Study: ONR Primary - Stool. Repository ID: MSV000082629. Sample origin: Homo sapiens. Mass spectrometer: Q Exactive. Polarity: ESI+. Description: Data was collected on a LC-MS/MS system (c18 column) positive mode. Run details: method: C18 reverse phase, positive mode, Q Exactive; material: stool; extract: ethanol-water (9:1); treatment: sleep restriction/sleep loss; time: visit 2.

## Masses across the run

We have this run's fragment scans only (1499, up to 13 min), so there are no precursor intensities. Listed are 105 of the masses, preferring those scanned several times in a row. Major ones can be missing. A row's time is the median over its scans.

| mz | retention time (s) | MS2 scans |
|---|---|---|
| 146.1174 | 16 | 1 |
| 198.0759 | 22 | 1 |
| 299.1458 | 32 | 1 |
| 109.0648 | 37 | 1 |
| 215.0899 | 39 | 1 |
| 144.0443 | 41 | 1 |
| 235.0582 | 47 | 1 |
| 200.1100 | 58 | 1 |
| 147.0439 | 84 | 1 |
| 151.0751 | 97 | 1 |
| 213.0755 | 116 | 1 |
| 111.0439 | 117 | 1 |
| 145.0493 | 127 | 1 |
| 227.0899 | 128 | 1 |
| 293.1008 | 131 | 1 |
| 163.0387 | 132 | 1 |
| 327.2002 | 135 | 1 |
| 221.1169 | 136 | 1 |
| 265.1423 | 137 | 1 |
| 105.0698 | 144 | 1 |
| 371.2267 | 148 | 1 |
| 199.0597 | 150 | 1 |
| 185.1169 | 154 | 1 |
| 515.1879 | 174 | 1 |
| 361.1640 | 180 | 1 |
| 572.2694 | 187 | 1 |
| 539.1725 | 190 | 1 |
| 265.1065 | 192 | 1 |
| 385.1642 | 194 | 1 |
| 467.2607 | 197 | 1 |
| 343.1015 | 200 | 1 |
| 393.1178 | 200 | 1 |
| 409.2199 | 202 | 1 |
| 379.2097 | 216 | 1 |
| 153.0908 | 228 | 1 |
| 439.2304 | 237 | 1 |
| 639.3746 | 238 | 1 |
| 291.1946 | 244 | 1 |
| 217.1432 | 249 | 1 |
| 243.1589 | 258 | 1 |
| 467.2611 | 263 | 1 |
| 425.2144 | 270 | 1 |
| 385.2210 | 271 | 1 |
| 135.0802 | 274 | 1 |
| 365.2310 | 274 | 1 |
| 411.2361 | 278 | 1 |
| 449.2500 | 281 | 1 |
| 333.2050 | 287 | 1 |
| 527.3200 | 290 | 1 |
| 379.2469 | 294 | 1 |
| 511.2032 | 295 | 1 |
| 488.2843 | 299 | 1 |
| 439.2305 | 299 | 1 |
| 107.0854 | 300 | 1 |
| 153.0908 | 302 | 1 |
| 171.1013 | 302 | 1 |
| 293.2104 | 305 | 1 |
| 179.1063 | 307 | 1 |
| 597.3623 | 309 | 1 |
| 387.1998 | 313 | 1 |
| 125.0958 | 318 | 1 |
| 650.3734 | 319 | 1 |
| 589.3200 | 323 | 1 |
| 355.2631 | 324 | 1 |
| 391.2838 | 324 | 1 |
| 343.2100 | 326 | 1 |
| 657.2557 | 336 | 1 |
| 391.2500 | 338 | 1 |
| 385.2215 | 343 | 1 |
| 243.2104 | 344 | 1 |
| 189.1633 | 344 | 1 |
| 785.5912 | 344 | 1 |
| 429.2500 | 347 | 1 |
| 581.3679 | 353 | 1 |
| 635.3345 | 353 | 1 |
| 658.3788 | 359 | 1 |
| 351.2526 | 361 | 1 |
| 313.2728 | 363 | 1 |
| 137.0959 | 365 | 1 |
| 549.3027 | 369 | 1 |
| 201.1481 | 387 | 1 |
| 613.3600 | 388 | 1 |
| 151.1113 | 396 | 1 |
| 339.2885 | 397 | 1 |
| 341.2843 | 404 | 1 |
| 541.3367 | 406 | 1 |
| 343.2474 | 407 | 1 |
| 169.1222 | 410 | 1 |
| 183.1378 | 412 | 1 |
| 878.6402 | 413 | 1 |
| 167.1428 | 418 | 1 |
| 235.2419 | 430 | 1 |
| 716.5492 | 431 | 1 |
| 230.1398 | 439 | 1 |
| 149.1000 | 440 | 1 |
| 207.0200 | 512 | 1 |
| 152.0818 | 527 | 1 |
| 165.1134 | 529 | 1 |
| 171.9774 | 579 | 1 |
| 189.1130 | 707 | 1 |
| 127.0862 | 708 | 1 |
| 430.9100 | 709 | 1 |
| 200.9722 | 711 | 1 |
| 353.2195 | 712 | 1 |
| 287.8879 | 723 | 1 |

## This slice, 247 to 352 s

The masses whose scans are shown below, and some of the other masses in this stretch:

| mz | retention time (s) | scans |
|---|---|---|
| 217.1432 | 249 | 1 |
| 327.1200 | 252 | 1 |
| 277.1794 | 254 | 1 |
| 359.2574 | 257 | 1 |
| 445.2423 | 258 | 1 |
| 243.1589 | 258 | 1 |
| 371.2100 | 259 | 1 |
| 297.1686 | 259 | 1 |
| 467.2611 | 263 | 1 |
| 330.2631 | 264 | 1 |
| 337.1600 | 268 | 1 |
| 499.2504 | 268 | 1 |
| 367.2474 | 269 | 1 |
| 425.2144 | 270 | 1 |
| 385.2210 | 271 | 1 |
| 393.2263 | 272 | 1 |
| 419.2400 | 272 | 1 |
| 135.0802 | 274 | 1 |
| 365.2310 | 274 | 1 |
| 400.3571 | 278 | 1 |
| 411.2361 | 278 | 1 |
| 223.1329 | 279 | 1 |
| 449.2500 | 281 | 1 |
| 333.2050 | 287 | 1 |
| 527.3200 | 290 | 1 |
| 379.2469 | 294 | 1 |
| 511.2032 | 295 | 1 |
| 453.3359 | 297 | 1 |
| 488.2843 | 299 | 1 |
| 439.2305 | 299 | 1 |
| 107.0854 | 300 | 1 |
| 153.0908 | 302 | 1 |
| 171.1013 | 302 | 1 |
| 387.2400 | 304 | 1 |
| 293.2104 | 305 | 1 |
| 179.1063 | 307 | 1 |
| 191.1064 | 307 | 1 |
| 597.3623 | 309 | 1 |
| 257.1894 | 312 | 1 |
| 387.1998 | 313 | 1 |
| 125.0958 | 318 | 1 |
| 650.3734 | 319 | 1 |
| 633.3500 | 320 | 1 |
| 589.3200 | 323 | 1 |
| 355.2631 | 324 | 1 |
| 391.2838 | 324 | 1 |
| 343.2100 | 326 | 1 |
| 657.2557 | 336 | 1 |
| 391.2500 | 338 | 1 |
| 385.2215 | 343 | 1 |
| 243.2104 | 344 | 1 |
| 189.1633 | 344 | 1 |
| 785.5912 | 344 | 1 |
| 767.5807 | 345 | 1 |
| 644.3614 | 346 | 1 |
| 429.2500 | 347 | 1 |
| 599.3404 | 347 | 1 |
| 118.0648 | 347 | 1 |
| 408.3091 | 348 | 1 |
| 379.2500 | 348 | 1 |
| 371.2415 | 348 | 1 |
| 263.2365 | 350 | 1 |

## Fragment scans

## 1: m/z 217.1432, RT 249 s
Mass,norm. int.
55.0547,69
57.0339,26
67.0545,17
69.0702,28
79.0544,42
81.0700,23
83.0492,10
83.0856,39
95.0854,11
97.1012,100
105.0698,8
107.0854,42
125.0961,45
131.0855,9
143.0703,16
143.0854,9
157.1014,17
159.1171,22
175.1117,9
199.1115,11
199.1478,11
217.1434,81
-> The ion is C11H21O4+. Estimated probability 1.00.
Assigned peaks: 55.0547 C4H7+; 57.0339 C3H5O+; 67.0545 C5H7+; 69.0702 C5H9+; 79.0544 C6H7+; 81.0700 C6H9+; 83.0492 C5H7O+; 83.0856 C6H11+; 95.0854 C7H11+; 97.1012 C7H13+; 105.0698 C8H9+; 107.0854 C8H11+; 125.0961 C8H13O+ (C3H8O3 lost); 131.0855 C10H11+; 143.0703 C7H11O3+ (C4H10O lost); 217.1434 precursor

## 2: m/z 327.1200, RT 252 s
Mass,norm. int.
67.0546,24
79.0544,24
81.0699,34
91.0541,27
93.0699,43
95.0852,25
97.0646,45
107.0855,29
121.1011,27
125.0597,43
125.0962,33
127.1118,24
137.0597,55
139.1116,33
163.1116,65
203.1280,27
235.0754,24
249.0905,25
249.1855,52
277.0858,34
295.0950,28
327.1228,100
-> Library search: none. No confident formula. Precursor loses CH4O to 295.0950. Low-mass fragments fit 163.1116 C11H15O+, 139.1116 C9H15O+, 127.1118 C8H15O+, 125.0962 C8H13O+, 125.0597 C7H9O2+, 121.1011 C9H13+, 107.0855 C8H11+, 97.0646 C6H9O+, 95.0852 C7H11+, 93.0699 C7H9+, 91.0541 C7H7+, 81.0699 C6H9+, 79.0544 C6H7+, 67.0546 C5H7+. Commonly read as 91.0541 (benzyl or tropylium), though other structures fit.

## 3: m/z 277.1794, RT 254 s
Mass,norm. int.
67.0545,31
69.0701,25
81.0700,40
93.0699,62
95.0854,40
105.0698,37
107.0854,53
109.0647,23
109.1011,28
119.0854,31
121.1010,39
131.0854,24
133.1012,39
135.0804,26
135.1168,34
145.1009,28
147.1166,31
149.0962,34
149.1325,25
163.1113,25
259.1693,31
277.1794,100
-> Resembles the [M+H-2H2O]+ spectrum of FA 18:2;O3 (m/z 293.2111); the precursor differs by -CH4. (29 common, 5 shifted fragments) Ion formula C17H25O3+. The scaffold is a hypothesis.
Assigned peaks: 67.0545 C5H7+; 69.0701 C5H9+; 81.0700 C6H9+; 93.0699 C7H9+; 95.0854 C7H11+; 105.0698 C8H9+; 107.0854 C8H11+; 109.0647 C7H9O+; 109.1011 C8H13+; 119.0854 C9H11+; 121.1010 C9H13+; 131.0854 C10H11+; 133.1012 C10H13+; 135.0804 C9H11O+; 135.1168 C10H15+; 145.1009 C11H13+; 147.1166 C11H15+; 149.0962 C10H13O+; 149.1325 C11H17+; 163.1113 C11H15O+; 259.1693 C17H23O2+ (H2O lost); 277.1794 precursor

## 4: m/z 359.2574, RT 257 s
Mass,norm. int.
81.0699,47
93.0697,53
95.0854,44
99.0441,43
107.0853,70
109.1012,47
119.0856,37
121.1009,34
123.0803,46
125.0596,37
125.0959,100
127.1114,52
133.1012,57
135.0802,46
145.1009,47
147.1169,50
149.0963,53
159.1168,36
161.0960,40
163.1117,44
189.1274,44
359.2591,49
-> Ion formula probably C23H35O3+. Estimated probability 0.78.
Assigned peaks: 81.0699 C6H9+; 93.0697 C7H9+; 95.0854 C7H11+; 99.0441 C5H7O2+; 107.0853 C8H11+; 109.1012 C8H13+; 119.0856 C9H11+; 121.1009 C9H13+; 123.0803 C8H11O+; 125.0596 C7H9O2+; 125.0959 C8H13O+; 127.1114 C8H15O+; 133.1012 C10H13+; 135.0802 C9H11O+; 145.1009 C11H13+; 147.1169 C11H15+; 149.0963 C10H13O+; 159.1168 C12H15+; 161.0960 C11H13O+; 163.1117 C11H15O+; 189.1274 C13H17O+; 359.2591 precursor

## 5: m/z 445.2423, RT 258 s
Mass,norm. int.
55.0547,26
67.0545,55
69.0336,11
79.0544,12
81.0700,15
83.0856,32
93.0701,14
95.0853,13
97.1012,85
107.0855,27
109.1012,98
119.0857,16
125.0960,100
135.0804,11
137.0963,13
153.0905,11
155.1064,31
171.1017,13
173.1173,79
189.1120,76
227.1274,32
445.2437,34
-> Ion C22H37O9+, likely [M+H]+ of C22H36O9; structure open. Estimated probability 0.73.
Assigned peaks: 55.0547 C4H7+; 67.0545 C5H7+; 69.0336 C4H5O+; 79.0544 C6H7+; 81.0700 C6H9+; 83.0856 C6H11+; 93.0701 C7H9+; 95.0853 C7H11+; 97.1012 C7H13+; 107.0855 C8H11+; 109.1012 C8H13+; 119.0857 C9H11+; 125.0960 C8H13O+; 135.0804 C9H11O+; 137.0963 C9H13O+; 153.0905 C9H13O2+; 155.1064 C9H15O2+; 171.1017 C9H15O3+; 173.1173 C9H17O3+; 189.1120 C9H17O4+; 227.1274 C12H19O4+; 445.2437 precursor

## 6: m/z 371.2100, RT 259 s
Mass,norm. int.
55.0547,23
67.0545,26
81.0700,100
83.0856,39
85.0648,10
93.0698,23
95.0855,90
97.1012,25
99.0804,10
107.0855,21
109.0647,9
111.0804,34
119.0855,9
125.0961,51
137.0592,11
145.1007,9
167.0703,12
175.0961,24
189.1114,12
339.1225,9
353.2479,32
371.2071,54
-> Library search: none. No confident formula. Low-mass fragments fit 167.0703 C9H11O3+, 145.1007 C11H13+, 125.0961 C8H13O+, 119.0855 C9H11+, 111.0804 C7H11O+, 109.0647 C7H9O+, 107.0855 C8H11+, 99.0804 C6H11O+, 97.1012 C7H13+, 95.0855 C7H11+, 93.0698 C7H9+, 85.0648 C5H9O+, 83.0856 C6H11+, 81.0700 C6H9+, 67.0545 C5H7+, 55.0547 C4H7+.

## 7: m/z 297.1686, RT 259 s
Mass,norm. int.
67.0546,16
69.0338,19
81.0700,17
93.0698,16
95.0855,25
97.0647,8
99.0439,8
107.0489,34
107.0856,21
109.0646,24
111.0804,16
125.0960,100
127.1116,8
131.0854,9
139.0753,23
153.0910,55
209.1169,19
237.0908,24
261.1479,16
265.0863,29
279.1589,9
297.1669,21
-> The ion is C16H25O5+. This ion alone may not settle the call. Estimated probability 0.92.
Assigned peaks: 67.0546 C5H7+; 69.0338 C4H5O+; 81.0700 C6H9+; 93.0698 C7H9+; 95.0855 C7H11+; 97.0647 C6H9O+; 99.0439 C5H7O2+; 107.0489 C7H7O+; 107.0856 C8H11+; 109.0646 C7H9O+; 111.0804 C7H11O+; 125.0960 C8H13O+; 127.1116 C8H15O+; 131.0854 C10H11+; 139.0753 C8H11O2+; 153.0910 C9H13O2+; 209.1169 C12H17O3+ (C4H8O2 lost); 261.1479 C16H21O3+ (2 H2O lost); 279.1589 C16H23O4+ (H2O lost); 297.1669 precursor

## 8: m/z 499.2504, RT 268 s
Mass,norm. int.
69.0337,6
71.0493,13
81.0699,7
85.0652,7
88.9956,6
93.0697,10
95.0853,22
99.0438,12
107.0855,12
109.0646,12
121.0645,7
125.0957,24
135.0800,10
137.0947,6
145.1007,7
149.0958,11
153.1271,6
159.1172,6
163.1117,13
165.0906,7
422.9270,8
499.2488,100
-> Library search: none. Tentative formulas, best first: C23H40NaO10+, score 0.15. Low-mass fragments fit 163.1117 C11H15O+, 159.1172 C12H15+, 153.1271 C10H17O+, 149.0958 C10H13O+, 145.1007 C11H13+, 135.0800 C9H11O+, 125.0957 C8H13O+, 121.0645 C8H9O+, 109.0646 C7H9O+, 107.0855 C8H11+, 99.0438 C5H7O2+, 95.0853 C7H11+, 93.0697 C7H9+, 85.0652 C5H9O+, 81.0699 C6H9+, 71.0493 C4H7O+, 69.0337 C4H5O+.

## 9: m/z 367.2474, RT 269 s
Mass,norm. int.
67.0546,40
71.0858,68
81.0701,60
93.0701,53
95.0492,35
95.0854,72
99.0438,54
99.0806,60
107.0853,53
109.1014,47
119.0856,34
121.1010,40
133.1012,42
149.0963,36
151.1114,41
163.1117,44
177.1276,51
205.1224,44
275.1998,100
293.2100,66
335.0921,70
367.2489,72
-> The ion is C21H35O5+. Estimated probability 1.00.
Assigned peaks: 67.0546 C5H7+; 71.0858 C5H11+; 81.0701 C6H9+; 93.0701 C7H9+; 95.0492 C6H7O+; 95.0854 C7H11+; 99.0438 C5H7O2+; 99.0806 C6H11O+; 107.0853 C8H11+; 109.1014 C8H13+; 119.0856 C9H11+; 121.1010 C9H13+; 133.1012 C10H13+; 149.0963 C10H13O+; 151.1114 C10H15O+; 163.1117 C11H15O+; 177.1276 C12H17O+; 205.1224 C13H17O2+; 275.1998 C18H27O2+ (C3H8O3 lost); 293.2100 C18H29O3+ (C3H6O2 lost); 367.2489 precursor

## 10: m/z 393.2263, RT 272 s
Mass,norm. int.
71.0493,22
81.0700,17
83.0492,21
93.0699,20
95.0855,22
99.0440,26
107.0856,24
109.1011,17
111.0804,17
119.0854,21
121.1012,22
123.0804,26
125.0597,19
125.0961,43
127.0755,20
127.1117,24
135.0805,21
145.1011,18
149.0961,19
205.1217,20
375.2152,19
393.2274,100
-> The ion is best explained as C22H33O6+.
Assigned peaks: 71.0493 C4H7O+; 81.0700 C6H9+; 83.0492 C5H7O+; 93.0699 C7H9+; 95.0855 C7H11+; 99.0440 C5H7O2+; 107.0856 C8H11+; 109.1011 C8H13+; 111.0804 C7H11O+; 119.0854 C9H11+; 121.1012 C9H13+; 123.0804 C8H11O+; 125.0597 C7H9O2+; 125.0961 C8H13O+; 127.0755 C7H11O2+; 127.1117 C8H15O+; 135.0805 C9H11O+; 145.1011 C11H13+; 149.0961 C10H13O+; 205.1217 C13H17O2+; 375.2152 C22H31O5+ (H2O lost); 393.2274 precursor

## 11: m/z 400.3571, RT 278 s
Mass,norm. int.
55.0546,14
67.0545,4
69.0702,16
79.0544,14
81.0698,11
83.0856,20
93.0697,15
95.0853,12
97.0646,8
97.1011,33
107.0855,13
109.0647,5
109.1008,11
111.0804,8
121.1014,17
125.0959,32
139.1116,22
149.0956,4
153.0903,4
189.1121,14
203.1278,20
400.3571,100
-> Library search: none. Tentative formulas, best first: C27H46NO+, score 0.83. Top candidate: [M+H]+ of C27H45NO. Under C27H46NO+: fragment formulas: 149.0956 C10H13O+, 139.1116 C9H15O+, 125.0959 C8H13O+, 121.1014 C9H13+, 111.0804 C7H11O+, 109.1008 C8H13+, 109.0647 C7H9O+, 107.0855 C8H11+, 97.1011 C7H13+, 97.0646 C6H9O+, 95.0853 C7H11+, 93.0697 C7H9+, 83.0856 C6H11+, 81.0698 C6H9+, 79.0544 C6H7+, 69.0702 C5H9+, 67.0545 C5H7+, 55.0546 C4H7+.

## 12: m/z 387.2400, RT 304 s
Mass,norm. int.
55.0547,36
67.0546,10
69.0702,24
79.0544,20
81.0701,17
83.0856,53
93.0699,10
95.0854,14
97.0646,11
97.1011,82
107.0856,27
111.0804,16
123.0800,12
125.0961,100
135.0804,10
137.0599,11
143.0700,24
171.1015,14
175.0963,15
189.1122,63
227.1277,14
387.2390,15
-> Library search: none. Tentative formulas, best first: C19H36N2O4P+, score 0.14. Low-mass fragments fit 171.1015 C9H15O3+, 143.0700 C7H11O3+, 137.0599 C8H9O2+, 135.0804 C9H11O+, 125.0961 C8H13O+, 111.0804 C7H11O+, 107.0856 C8H11+, 97.1011 C7H13+, 97.0646 C6H9O+, 95.0854 C7H11+, 93.0699 C7H9+, 83.0856 C6H11+, 81.0701 C6H9+, 79.0544 C6H7+, 69.0702 C5H9+, 67.0546 C5H7+, 55.0547 C4H7+.

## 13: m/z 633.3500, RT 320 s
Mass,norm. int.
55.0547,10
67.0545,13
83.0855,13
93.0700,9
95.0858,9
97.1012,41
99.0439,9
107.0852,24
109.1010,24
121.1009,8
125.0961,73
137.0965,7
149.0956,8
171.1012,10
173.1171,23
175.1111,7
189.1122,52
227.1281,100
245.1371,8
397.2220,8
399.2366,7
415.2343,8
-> Ion formula probably C31H53O13+. This ion alone may not settle the call. Estimated probability 0.53.
Assigned peaks: 55.0547 C4H7+; 67.0545 C5H7+; 83.0855 C6H11+; 93.0700 C7H9+; 95.0858 C7H11+; 97.1012 C7H13+; 99.0439 C5H7O2+; 107.0852 C8H11+; 109.1010 C8H13+; 121.1009 C9H13+; 125.0961 C8H13O+; 137.0965 C9H13O+; 149.0956 C10H13O+; 171.1012 C9H15O3+; 173.1171 C9H17O3+; 175.1111 C12H15O+; 189.1122 C9H17O4+; 227.1281 C12H19O4+; 397.2220 C21H33O7+; 399.2366 C21H35O7+

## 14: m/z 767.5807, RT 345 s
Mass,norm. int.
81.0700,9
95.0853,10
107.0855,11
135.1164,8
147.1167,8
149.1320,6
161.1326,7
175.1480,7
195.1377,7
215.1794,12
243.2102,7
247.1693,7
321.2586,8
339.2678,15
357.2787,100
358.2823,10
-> [M+H]+ of C48H78O7; a weak lead is CC(CCC(=O)OC1CCC2(C)C(CCC3C2CC(O)C2(C)C(C(C)CCC(=O)O)CCC32)C1)C1CCC2C3CCC4CC(O)CCC4(C)C3CC(O)C12C or something close to it. Estimated probability 0.51.
Assigned peaks: 81.0700 C6H9+; 95.0853 C7H11+; 107.0855 C8H11+; 135.1164 C10H15+; 147.1167 C11H15+; 149.1320 C11H17+; 161.1326 C12H17+; 175.1480 C13H19+; 195.1377 C12H19O2+; 215.1794 C16H23+; 243.2102 C18H27+; 247.1693 C16H23O2+; 321.2586 C24H33+; 339.2678 C24H35O+; 357.2787 C24H37O2+

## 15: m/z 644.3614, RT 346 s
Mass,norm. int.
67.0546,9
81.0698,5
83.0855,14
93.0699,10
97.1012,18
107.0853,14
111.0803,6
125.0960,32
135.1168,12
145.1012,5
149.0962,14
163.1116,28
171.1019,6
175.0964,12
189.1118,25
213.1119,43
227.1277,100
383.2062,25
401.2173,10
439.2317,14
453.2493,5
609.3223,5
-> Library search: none. Tentative formulas, best first: C32H54NO12+, score 0.19. Low-mass fragments fit 171.1019 C9H15O3+, 163.1116 C11H15O+, 149.0962 C10H13O+, 145.1012 C11H13+, 135.1168 C10H15+, 125.0960 C8H13O+, 111.0803 C7H11O+, 107.0853 C8H11+, 97.1012 C7H13+, 93.0699 C7H9+, 83.0855 C6H11+, 67.0546 C5H7+.

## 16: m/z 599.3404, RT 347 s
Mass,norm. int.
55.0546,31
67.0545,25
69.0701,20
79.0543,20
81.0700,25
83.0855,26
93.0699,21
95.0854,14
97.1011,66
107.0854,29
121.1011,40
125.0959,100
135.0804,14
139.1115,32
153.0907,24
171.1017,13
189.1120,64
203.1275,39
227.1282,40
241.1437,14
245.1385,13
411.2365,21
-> Ion formula probably C31H51O11+. Estimated probability 0.61.
Assigned peaks: 55.0546 C4H7+; 67.0545 C5H7+; 69.0701 C5H9+; 79.0543 C6H7+; 81.0700 C6H9+; 83.0855 C6H11+; 93.0699 C7H9+; 95.0854 C7H11+; 97.1011 C7H13+; 107.0854 C8H11+; 121.1011 C9H13+; 125.0959 C8H13O+; 135.0804 C9H11O+; 139.1115 C9H15O+; 153.0907 C9H13O2+; 171.1017 C9H15O3+; 189.1120 C9H17O4+; 203.1275 C10H19O4+; 227.1282 C12H19O4+; 241.1437 C13H21O4+; 245.1385 C12H21O5+; 411.2365 C22H35O7+

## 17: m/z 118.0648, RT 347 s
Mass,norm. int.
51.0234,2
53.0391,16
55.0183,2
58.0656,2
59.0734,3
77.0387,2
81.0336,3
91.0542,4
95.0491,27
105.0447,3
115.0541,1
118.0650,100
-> Ion formula probably C8H8N+.

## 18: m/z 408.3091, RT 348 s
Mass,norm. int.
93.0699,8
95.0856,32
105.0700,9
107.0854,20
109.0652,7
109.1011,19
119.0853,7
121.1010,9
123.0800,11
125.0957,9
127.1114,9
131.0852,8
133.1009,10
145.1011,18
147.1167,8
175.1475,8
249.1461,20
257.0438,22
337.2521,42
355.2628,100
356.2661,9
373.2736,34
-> Ion formula probably C24H42NO4+. Estimated probability 0.86. Class: Steroids and steroid derivatives.
Assigned peaks: 93.0699 C7H9+; 95.0856 C7H11+; 105.0700 C8H9+; 107.0854 C8H11+; 109.0652 C7H9O+; 109.1011 C8H13+; 119.0853 C9H11+; 121.1010 C9H13+; 123.0800 C8H11O+; 125.0957 C8H13O+; 127.1114 C8H15O+; 131.0852 C10H11+; 133.1009 C10H13+; 145.1011 C11H13+; 147.1167 C11H15+; 175.1475 C13H19+; 337.2521 C24H33O+; 355.2628 C24H35O2+ (2 H2O + NH3 lost); 373.2736 C24H37O3+ (H2O + NH3 lost)

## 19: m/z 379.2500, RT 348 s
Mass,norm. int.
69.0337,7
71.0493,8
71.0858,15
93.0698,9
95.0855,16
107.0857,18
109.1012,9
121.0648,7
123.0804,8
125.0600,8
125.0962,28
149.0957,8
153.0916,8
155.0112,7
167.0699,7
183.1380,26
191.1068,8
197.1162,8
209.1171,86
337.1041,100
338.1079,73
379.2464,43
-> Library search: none. No confident formula. Low-mass fragments fit 149.0957 C10H13O+, 125.0962 C8H13O+, 125.0600 C7H9O2+, 123.0804 C8H11O+, 121.0648 C8H9O+, 109.1012 C8H13+, 107.0857 C8H11+, 95.0855 C7H11+, 93.0698 C7H9+, 71.0858 C5H11+, 71.0493 C4H7O+, 69.0337 C4H5O+.

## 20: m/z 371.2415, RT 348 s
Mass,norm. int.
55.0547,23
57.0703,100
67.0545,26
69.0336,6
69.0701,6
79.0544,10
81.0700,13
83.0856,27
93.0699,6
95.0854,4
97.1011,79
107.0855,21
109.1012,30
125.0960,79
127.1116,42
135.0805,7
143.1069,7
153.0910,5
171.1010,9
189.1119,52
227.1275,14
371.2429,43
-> Ion formula probably C20H35O6+. Estimated probability 0.88.
Assigned peaks: 55.0547 C4H7+; 57.0703 C4H9+; 67.0545 C5H7+; 69.0336 C4H5O+; 69.0701 C5H9+; 79.0544 C6H7+; 81.0700 C6H9+; 83.0856 C6H11+; 93.0699 C7H9+; 95.0854 C7H11+; 97.1011 C7H13+; 107.0855 C8H11+; 109.1012 C8H13+; 125.0960 C8H13O+; 127.1116 C8H15O+; 135.0805 C9H11O+; 143.1069 C8H15O2+; 153.0910 C9H13O2+; 171.1010 C9H15O3+; 189.1119 C9H17O4+; 227.1275 C12H19O4+; 371.2429 precursor

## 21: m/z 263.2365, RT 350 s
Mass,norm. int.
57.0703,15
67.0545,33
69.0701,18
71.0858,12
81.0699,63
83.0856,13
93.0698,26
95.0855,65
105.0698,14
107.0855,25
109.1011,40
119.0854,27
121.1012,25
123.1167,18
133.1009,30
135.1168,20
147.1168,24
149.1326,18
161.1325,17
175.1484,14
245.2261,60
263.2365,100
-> The ion is C18H31O+. Estimated probability 1.00.
Assigned peaks: 57.0703 C4H9+; 67.0545 C5H7+; 69.0701 C5H9+; 71.0858 C5H11+; 81.0699 C6H9+; 83.0856 C6H11+; 93.0698 C7H9+; 95.0855 C7H11+; 105.0698 C8H9+; 107.0855 C8H11+; 109.1011 C8H13+; 119.0854 C9H11+; 121.1012 C9H13+; 123.1167 C9H15+; 133.1009 C10H13+; 135.1168 C10H15+; 147.1168 C11H15+; 149.1326 C11H17+; 161.1325 C12H17+; 175.1484 C13H19+ (C5H12O lost); 245.2261 C18H29+ (H2O lost); 263.2365 precursor

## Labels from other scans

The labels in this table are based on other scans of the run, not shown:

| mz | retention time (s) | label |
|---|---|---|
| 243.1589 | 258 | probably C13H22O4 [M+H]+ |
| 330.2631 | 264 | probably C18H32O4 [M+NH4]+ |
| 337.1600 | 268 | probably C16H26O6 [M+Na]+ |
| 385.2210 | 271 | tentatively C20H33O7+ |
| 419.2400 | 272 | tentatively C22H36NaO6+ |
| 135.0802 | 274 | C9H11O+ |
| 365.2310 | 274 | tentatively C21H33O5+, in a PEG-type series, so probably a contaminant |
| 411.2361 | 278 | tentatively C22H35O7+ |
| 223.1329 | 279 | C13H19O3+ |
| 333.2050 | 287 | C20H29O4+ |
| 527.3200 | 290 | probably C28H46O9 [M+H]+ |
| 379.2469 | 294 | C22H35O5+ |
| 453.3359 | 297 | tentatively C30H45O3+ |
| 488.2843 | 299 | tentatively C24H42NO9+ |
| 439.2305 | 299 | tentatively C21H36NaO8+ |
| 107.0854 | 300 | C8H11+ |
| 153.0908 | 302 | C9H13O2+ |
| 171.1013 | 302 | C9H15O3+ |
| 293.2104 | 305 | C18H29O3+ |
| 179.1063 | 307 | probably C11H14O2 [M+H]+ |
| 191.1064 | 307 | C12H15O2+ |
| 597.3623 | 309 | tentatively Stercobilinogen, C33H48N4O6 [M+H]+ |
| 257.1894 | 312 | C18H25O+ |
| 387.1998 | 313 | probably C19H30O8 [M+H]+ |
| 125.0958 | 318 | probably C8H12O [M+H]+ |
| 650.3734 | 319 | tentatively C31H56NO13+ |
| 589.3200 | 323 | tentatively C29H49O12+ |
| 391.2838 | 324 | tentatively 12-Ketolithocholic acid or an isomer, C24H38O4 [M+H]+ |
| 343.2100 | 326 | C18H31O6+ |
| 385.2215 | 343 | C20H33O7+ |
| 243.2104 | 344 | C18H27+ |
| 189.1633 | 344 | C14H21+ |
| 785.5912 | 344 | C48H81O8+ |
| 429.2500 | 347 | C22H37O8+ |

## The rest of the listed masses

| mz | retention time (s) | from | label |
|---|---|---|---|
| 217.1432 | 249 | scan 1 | C11H21O4+ |
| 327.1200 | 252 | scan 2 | unassigned |
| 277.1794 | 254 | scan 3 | C17H25O3+, in a PEG-type series, so probably a contaminant |
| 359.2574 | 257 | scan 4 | tentatively C23H35O3+ |
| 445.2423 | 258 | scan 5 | probably C22H36O9 [M+H]+ |
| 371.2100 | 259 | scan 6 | unassigned |
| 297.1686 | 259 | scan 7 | probably C16H25O5+ |
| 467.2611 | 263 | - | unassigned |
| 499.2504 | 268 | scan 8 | unassigned |
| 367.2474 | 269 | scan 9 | C21H35O5+ |
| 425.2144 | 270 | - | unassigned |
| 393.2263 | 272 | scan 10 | C22H33O6+ |
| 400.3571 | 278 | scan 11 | unassigned |
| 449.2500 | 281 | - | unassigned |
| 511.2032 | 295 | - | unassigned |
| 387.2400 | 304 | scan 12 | unassigned |
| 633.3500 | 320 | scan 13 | tentatively C31H53O13+ |
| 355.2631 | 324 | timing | probably [M+H-2H2O]+ of the molecule that gives 391.2838 (tentatively 12-Ketolithocholic acid or an isomer) |
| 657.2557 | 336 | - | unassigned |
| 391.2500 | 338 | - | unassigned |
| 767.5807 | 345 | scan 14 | tentatively CC(CCC(=O)OC1CCC2(C)C(CCC3C2CC(O)C2(C)C(C(C)CCC(=O)O)CCC32)C1)C1CCC2C3CCC4CC(O)CCC4(C)C3CC(O)C12C or an isomer, C48H78O7 [M+H]+ |
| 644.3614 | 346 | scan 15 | unassigned |
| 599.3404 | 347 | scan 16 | tentatively C31H51O11+ |
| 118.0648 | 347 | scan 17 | tentatively C8H8N+ |
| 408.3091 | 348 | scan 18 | tentatively C24H42NO4+ |
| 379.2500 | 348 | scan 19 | unassigned |
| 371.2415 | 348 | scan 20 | tentatively C20H35O6+ |
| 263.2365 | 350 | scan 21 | C18H31O+ |

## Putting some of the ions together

- At 324 s, 2 masses probably come from one molecule, tentatively 12-Ketolithocholic acid or an isomer (C24H38O4): 391.2838 [M+H]+ and 355.2631 [M+H-2H2O]+.